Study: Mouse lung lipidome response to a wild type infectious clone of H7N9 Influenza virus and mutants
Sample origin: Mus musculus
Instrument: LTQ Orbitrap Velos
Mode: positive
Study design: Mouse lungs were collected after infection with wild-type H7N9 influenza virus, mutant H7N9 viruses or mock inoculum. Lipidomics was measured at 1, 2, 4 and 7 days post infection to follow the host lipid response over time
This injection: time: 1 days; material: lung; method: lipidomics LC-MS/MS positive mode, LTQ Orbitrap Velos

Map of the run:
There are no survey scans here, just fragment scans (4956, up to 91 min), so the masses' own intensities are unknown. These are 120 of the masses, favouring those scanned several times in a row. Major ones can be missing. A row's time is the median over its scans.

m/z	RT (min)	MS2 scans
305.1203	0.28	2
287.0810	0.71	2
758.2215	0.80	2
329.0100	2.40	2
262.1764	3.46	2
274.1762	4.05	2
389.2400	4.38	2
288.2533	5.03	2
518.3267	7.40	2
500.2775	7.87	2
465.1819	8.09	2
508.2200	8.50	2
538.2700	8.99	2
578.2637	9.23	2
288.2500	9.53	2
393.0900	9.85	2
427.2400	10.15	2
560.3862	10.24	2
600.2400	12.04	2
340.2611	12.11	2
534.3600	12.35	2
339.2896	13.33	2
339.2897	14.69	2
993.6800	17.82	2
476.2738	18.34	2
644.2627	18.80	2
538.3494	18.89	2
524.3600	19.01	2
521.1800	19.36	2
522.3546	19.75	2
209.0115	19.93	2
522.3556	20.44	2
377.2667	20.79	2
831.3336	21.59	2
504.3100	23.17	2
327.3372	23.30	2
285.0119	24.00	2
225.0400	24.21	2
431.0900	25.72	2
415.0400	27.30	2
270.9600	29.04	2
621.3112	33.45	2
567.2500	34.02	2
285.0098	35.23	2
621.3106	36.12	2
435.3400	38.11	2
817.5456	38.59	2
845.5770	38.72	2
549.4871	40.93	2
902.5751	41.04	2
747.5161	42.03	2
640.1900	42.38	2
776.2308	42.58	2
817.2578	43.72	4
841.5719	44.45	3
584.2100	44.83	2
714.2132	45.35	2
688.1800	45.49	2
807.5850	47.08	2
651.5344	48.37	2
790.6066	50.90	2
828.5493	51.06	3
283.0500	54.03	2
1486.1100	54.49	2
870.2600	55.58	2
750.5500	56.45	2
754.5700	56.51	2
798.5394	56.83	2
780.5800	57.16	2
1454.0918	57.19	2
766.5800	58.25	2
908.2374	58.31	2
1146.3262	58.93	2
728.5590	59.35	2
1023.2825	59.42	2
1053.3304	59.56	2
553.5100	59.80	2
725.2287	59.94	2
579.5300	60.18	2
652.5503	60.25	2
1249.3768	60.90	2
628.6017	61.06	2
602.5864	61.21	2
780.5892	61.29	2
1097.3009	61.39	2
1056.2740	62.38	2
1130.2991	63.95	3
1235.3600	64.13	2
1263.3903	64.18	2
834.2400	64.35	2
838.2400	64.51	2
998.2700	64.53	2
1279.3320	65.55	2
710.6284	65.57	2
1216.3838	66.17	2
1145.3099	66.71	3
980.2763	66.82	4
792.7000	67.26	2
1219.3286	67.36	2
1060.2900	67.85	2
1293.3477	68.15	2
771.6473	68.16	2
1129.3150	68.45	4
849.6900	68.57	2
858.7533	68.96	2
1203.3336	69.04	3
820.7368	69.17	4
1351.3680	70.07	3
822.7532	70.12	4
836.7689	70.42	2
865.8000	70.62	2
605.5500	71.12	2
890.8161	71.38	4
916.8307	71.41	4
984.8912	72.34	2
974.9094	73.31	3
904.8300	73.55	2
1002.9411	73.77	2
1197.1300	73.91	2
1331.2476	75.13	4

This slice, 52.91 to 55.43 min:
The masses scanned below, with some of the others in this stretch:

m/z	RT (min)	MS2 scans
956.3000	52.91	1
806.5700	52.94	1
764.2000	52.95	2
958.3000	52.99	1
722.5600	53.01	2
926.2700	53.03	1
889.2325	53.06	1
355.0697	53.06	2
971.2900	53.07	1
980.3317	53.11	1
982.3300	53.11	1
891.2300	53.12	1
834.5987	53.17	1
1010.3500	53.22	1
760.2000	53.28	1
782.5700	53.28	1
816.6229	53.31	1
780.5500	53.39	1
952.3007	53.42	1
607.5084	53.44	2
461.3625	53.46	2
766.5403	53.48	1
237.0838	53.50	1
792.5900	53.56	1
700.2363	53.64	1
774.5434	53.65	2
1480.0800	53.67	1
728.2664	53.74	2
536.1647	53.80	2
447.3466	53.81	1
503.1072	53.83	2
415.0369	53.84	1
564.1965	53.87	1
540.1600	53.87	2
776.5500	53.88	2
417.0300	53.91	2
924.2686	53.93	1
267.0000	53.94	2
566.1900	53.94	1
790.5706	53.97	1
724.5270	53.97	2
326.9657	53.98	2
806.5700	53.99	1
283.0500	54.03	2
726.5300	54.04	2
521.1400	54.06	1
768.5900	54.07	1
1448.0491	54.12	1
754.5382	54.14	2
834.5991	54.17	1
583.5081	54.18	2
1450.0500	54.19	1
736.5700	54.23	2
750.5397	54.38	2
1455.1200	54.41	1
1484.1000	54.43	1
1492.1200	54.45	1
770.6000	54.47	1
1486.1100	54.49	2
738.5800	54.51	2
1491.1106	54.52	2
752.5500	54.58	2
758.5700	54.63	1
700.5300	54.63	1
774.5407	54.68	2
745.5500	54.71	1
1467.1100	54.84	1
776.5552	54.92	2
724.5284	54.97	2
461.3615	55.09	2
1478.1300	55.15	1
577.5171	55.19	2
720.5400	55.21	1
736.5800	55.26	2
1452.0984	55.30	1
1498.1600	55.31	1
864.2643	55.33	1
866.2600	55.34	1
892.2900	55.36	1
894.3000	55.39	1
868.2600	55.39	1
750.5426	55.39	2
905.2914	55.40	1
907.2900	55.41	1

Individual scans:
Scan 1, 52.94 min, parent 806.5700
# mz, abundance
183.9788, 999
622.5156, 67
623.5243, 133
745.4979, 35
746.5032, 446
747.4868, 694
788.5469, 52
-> Tentative composition C46H81NO8P+.

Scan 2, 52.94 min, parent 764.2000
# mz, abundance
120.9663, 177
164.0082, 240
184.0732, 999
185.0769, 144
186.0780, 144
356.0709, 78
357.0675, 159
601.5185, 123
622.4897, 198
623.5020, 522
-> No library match. No confident formula.

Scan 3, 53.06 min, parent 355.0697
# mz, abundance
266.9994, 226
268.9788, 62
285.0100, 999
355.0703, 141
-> Likely siloxane background ion. Estimated probability 0.95.

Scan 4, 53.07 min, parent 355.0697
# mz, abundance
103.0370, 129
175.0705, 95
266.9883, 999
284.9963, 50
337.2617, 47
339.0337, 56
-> Likely siloxane background ion. This scan alone may not settle the call. Estimated probability 0.93.

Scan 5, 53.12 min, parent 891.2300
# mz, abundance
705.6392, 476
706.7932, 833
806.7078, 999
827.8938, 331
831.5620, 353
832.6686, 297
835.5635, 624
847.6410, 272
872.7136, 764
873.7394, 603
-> Tentative composition C42H44NaO20+. Some main peaks are unassigned, so the spectrum may be mixed.

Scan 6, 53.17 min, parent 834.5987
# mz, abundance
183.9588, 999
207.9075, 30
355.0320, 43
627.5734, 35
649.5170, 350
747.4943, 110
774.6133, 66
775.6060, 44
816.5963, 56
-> Tentative composition C48H85NO8P+. This ion alone may not settle the call. Some main peaks are unassigned, so the spectrum may be mixed.

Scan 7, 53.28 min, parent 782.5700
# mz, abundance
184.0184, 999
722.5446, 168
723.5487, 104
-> Tentative composition C44H81NO8P+. Some main peaks are unassigned, so the spectrum may be mixed.

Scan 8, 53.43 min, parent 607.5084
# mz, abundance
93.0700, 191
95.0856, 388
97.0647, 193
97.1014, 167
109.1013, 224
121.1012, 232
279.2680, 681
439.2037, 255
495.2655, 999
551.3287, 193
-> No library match. No confident formula. Low-mass fragments fit 121.1012 C9H13+, 109.1013 C8H13+, 97.1014 C7H13+, 95.0856 C7H11+, 93.0700 C7H9+.

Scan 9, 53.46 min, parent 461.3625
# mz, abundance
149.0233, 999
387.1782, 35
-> Tentative composition C29H49O4+. Estimated probability 0.56. Likely class: Benzene and substituted derivatives.
Peaks: 149.0233 = C8H5O3+
Structure candidates for C29H48O4 [M+H]+, most likely first: 1-O-decyl 2-O-undecyl benzene-1,2-dicarboxylate, CCCCCCCCCCCOC(=O)c1ccccc1C(=O)OCCCCCCCCCC 0.13; 1-O-decyl 2-O-(9-methyldecyl) benzene-1,2-dicarboxylate, CCCCCCCCCCOC(=O)c1ccccc1C(=O)OCCCCCCCCC(C)C 0.05; 1-O-hexadecyl 2-O-(3-methylbutyl) benzene-1,2-dicarboxylate, CCCCCCCCCCCCCCCCOC(=O)c1ccccc1C(=O)OCCC(C)C 0.04; 2-O-(8-methylnonyl) 1-O-undecyl benzene-1,2-dicarboxylate, CCCCCCCCCCCOC(=O)c1ccccc1C(=O)OCCCCCCCC(C)C 0.03; 2-O-hexan-3-yl 1-O-pentadecyl benzene-1,2-dicarboxylate, CCCCCCCCCCCCCCCOC(=O)c1ccccc1C(=O)OC(CC)CCC 0.03; not listed 0.72

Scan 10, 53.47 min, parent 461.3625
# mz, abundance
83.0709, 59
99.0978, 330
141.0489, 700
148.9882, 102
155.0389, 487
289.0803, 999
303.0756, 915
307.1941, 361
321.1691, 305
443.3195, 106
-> Tentative composition C29H49O4+. This scan alone may not settle the call. Some main peaks are unassigned, so the spectrum may be mixed.

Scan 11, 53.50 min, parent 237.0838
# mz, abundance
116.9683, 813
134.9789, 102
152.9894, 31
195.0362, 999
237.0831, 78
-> Likely inorganic or metal-containing ion. Estimated probability 0.93.

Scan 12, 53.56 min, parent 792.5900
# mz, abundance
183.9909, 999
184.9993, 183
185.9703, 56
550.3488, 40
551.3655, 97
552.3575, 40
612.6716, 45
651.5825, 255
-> Ion formula C46H83NO7P+; adduct and structure open. This scan alone may not settle the call.

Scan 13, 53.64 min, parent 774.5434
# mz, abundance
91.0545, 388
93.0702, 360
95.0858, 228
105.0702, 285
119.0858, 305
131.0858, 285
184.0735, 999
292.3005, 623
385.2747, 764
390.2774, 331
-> Ion formula C45H77NO7P+; adduct and structure open. Estimated probability 0.99. Likely class: Glycerophospholipids.
Peaks: 91.0545 = C7H7+; 93.0702 = C7H9+; 95.0858 = C7H11+; 105.0702 = C8H9+; 119.0858 = C9H11+; 131.0858 = C10H11+; 184.0735 = C5H15NO4P+; 292.3005 = C20H38N+; 385.2747 = C25H37O3+

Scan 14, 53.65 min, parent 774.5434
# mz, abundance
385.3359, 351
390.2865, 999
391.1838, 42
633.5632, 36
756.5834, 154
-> Tentative composition C45H77NO7P+.

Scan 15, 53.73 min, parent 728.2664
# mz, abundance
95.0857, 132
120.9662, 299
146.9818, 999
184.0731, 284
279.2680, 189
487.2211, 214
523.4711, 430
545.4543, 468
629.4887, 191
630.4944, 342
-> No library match. No confident formula. Low-mass fragments fit 95.0857 C7H11+.

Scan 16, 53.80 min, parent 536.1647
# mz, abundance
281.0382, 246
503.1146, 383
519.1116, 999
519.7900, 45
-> Likely siloxane background ion. This scan alone may not settle the call. Estimated probability 0.93.

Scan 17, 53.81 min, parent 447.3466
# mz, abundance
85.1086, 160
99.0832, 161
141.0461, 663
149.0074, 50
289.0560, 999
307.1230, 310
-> Tentative composition C28H47O4+. This scan alone may not settle the call. Some main peaks are unassigned, so the spectrum may be mixed.

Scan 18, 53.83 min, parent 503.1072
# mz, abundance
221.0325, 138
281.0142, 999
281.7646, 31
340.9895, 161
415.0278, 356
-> Likely siloxane background ion. This scan alone may not settle the call. Estimated probability 0.93.

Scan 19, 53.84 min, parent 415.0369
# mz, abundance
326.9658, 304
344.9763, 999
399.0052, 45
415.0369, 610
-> Likely inorganic or metal-containing ion. Estimated probability 0.80.

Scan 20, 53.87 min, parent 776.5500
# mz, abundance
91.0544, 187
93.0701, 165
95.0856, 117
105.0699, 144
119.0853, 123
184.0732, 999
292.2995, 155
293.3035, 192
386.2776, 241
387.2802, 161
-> Tentative composition C45H77NO7P+. The selected precursor is its M+2 isotope peak. Estimated probability 0.64.

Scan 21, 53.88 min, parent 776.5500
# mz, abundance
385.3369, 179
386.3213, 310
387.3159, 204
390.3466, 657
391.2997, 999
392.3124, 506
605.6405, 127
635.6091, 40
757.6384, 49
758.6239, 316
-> Tentative composition C45H77NO7P+. The selected precursor is its M+2 isotope peak.

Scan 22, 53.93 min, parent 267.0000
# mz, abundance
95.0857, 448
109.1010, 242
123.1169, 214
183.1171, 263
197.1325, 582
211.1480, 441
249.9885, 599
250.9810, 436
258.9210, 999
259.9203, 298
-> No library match. No confident formula.

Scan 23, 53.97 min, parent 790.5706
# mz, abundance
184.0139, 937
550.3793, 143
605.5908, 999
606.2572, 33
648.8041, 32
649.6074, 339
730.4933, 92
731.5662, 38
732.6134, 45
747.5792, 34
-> Tentative composition C44H82NNaO7P+. This ion alone may not settle the call. Estimated probability 0.65.
Peaks: 184.0139 = C5H8NNaO3P+; 550.3793 = C32H55O5P+•

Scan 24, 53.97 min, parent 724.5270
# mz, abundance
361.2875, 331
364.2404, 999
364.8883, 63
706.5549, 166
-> Tentative composition C41H75NO7P+. Estimated probability 0.84. Likely class: Glycerophospholipids. This scan alone may not settle the call.

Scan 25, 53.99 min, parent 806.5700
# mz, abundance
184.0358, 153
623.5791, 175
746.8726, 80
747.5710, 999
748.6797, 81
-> Tentative composition C46H81NO8P+. Estimated probability 0.74.
Peaks: 184.0358 = C8H8O5+•; 623.5791 = C43H75O2+ (loss of C3H6NO6P); 747.5710 = C45H80O6P+ (loss of CHNO2)

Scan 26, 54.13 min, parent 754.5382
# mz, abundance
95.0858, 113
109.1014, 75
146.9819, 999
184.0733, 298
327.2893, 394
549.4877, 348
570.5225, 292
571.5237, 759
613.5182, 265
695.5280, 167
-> Ion formula C42H77NO8P+; adduct and structure open. Estimated probability 0.97. Likely class: Glycerophospholipids.
Peaks: 95.0858 = C7H11+; 109.1014 = C8H13+; 184.0733 = C5H15NO4P+; 327.2893 = C20H39O3+; 549.4877 = C35H65O4+; 571.5237 = C35H72O3P+ (loss of C7H5NO5); 613.5182 = C40H69O4+ (loss of C2H8NO4P); 695.5280 = C40H74NO6P+•

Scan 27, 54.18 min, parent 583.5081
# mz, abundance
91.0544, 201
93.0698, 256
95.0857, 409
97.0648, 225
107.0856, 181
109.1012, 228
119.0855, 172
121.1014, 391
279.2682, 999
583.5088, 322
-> Tentative composition C39H67O3+. Estimated probability 0.51.
Peaks: 91.0544 = C7H7+; 93.0698 = C7H9+; 95.0857 = C7H11+; 97.0648 = C6H9O+; 107.0856 = C8H11+; 109.1012 = C8H13+; 119.0855 = C9H11+; 121.1014 = C9H13+; 279.2682 = C19H35O+; 583.5088 = precursor

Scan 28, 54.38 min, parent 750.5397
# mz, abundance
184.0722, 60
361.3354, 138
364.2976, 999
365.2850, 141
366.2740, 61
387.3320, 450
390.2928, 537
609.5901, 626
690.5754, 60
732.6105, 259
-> Ion formula C43H77NO7P+; adduct and structure open. Estimated probability 0.98. Likely class: Glycerophospholipids. This scan alone may not settle the call.
Peaks: 361.3354 = C24H43NO+•; 364.2976 = C19H43NO3P+; 365.2850 = C26H37O+

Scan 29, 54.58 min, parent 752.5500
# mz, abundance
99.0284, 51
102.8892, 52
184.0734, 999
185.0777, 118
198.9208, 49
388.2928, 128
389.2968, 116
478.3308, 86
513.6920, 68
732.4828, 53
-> Tentative composition C43H77NO7P+. The selected precursor is its M+2 isotope peak. Estimated probability 0.67.

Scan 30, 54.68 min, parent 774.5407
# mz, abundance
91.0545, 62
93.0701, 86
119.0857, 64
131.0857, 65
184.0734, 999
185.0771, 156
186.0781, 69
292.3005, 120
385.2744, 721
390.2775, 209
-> Ion formula C45H77NO7P+; adduct and structure open. Estimated probability 0.99. Likely class: Glycerophospholipids.
Peaks: 91.0545 = C7H7+; 93.0701 = C7H9+; 119.0857 = C9H11+; 131.0857 = C10H11+; 184.0734 = C5H15NO4P+; 292.3005 = C20H38N+; 385.2744 = C25H37O3+

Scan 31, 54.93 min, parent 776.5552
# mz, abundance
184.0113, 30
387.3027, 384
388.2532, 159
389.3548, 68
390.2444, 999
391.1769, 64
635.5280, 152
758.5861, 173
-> Tentative composition C45H79NO7P+. This scan alone may not settle the call. Estimated probability 0.70.
Peaks: 387.3027 = C22H44O3P+; 390.2444 = C26H32NO2+

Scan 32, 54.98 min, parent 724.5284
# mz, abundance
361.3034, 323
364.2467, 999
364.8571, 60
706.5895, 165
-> Tentative composition C41H75NO7P+. Estimated probability 0.79.
Peaks: 364.2467 = C21H34NO4+

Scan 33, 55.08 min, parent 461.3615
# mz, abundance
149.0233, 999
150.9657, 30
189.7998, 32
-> Tentative composition C29H49O4+. Estimated probability 0.61.
Peaks: 149.0233 = C8H5O3+
Structure candidates for C29H48O4 [M+H]+, most likely first: 1-O-decyl 2-O-undecyl benzene-1,2-dicarboxylate, CCCCCCCCCCCOC(=O)c1ccccc1C(=O)OCCCCCCCCCC 0.16; 1-O-decyl 2-O-(9-methyldecyl) benzene-1,2-dicarboxylate, CCCCCCCCCCOC(=O)c1ccccc1C(=O)OCCCCCCCCC(C)C 0.05; CCCCCCCCCCCCCCOC(=O)c1ccccc1C(=O)OC(C)CCC(C)C 0.04; 2-O-(8-methylnonyl) 1-O-undecyl benzene-1,2-dicarboxylate, CCCCCCCCCCCOC(=O)c1ccccc1C(=O)OCCCCCCCC(C)C 0.03; not listed 0.72

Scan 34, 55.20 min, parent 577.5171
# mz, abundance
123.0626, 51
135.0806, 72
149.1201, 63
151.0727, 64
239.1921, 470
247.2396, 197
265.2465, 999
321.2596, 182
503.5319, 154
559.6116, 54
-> Ion formula C37H69O4+; adduct and structure open. This scan alone may not settle the call.

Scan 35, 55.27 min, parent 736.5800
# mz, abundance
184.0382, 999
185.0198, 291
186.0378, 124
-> Tentative composition C40H83NO8P+. This scan alone may not settle the call.

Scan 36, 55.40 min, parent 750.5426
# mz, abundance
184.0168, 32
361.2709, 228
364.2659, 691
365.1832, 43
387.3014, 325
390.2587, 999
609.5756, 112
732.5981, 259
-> Tentative composition C43H77NO7P+. This scan alone may not settle the call.

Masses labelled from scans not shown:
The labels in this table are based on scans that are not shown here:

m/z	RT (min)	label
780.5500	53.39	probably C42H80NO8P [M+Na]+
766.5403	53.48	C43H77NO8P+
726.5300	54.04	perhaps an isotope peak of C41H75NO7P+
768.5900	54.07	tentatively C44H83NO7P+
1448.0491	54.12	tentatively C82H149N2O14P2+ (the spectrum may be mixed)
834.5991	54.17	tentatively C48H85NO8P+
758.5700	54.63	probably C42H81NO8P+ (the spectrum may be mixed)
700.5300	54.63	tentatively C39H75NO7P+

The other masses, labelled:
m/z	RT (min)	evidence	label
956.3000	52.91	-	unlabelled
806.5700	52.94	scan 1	tentatively C46H81NO8P+
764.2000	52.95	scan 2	unlabelled
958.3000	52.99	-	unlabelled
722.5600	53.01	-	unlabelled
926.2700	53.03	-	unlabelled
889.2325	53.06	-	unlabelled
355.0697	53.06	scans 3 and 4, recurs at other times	probably a siloxane background ion (perhaps background, or a peak's tail)
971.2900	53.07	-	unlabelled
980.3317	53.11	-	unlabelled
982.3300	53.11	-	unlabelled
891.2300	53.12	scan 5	tentatively C42H44NaO20+ (the spectrum may be mixed)
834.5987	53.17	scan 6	tentatively C48H85NO8P+ (the spectrum may be mixed)
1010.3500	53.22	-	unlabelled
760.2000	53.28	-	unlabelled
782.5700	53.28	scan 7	tentatively C44H81NO8P+ (the spectrum may be mixed)
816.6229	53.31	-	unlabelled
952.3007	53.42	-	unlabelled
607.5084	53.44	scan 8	unlabelled
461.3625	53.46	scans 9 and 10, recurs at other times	tentatively C29H49O4+ (perhaps background, or a peak's tail)
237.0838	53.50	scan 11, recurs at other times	probably an inorganic or metal-containing ion (perhaps background, or a peak's tail)
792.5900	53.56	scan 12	probably C46H83NO7P+
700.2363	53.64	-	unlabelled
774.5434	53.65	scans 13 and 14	C45H77NO7P+
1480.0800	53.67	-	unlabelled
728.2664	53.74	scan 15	unlabelled
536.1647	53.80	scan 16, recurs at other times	probably a siloxane background ion (perhaps background, or a peak's tail)
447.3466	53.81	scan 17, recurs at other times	tentatively C28H47O4+ (the spectrum may be mixed) (perhaps background, or a peak's tail)
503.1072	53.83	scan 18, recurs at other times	probably a siloxane background ion (perhaps background, or a peak's tail)
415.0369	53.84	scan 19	probably an inorganic or metal-containing ion
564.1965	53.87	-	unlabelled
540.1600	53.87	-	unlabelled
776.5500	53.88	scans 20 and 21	perhaps an isotope peak of C45H77NO7P+
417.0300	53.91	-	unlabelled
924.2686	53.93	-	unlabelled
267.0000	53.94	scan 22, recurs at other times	unlabelled (perhaps background, or a peak's tail)
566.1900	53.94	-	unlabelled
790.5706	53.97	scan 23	tentatively C44H82NNaO7P+
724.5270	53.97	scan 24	tentatively C41H75NO7P+
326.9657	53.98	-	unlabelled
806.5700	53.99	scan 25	tentatively C46H81NO8P+
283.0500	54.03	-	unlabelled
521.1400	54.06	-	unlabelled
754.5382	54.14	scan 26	C42H77NO8P+
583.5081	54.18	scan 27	tentatively C39H67O3+
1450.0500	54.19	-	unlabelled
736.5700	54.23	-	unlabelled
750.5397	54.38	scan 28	probably C43H77NO7P+
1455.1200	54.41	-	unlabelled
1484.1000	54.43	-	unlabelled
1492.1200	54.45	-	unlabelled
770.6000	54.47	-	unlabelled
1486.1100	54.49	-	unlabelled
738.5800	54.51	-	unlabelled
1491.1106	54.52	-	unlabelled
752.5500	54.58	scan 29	perhaps an isotope peak of C43H77NO7P+
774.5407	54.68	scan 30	C45H77NO7P+
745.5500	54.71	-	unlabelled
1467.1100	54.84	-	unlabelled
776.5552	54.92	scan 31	tentatively C45H79NO7P+
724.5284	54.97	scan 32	tentatively C41H75NO7P+
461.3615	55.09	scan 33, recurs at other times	tentatively C29H49O4+ (perhaps background, or a peak's tail)
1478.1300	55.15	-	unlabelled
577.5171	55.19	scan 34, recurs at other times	probably C37H69O4+ (perhaps background, or a peak's tail)
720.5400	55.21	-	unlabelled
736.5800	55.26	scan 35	tentatively C40H83NO8P+
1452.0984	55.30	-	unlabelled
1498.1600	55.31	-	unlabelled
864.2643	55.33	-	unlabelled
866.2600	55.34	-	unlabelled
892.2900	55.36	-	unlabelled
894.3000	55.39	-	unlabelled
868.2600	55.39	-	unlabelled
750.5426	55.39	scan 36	tentatively C43H77NO7P+
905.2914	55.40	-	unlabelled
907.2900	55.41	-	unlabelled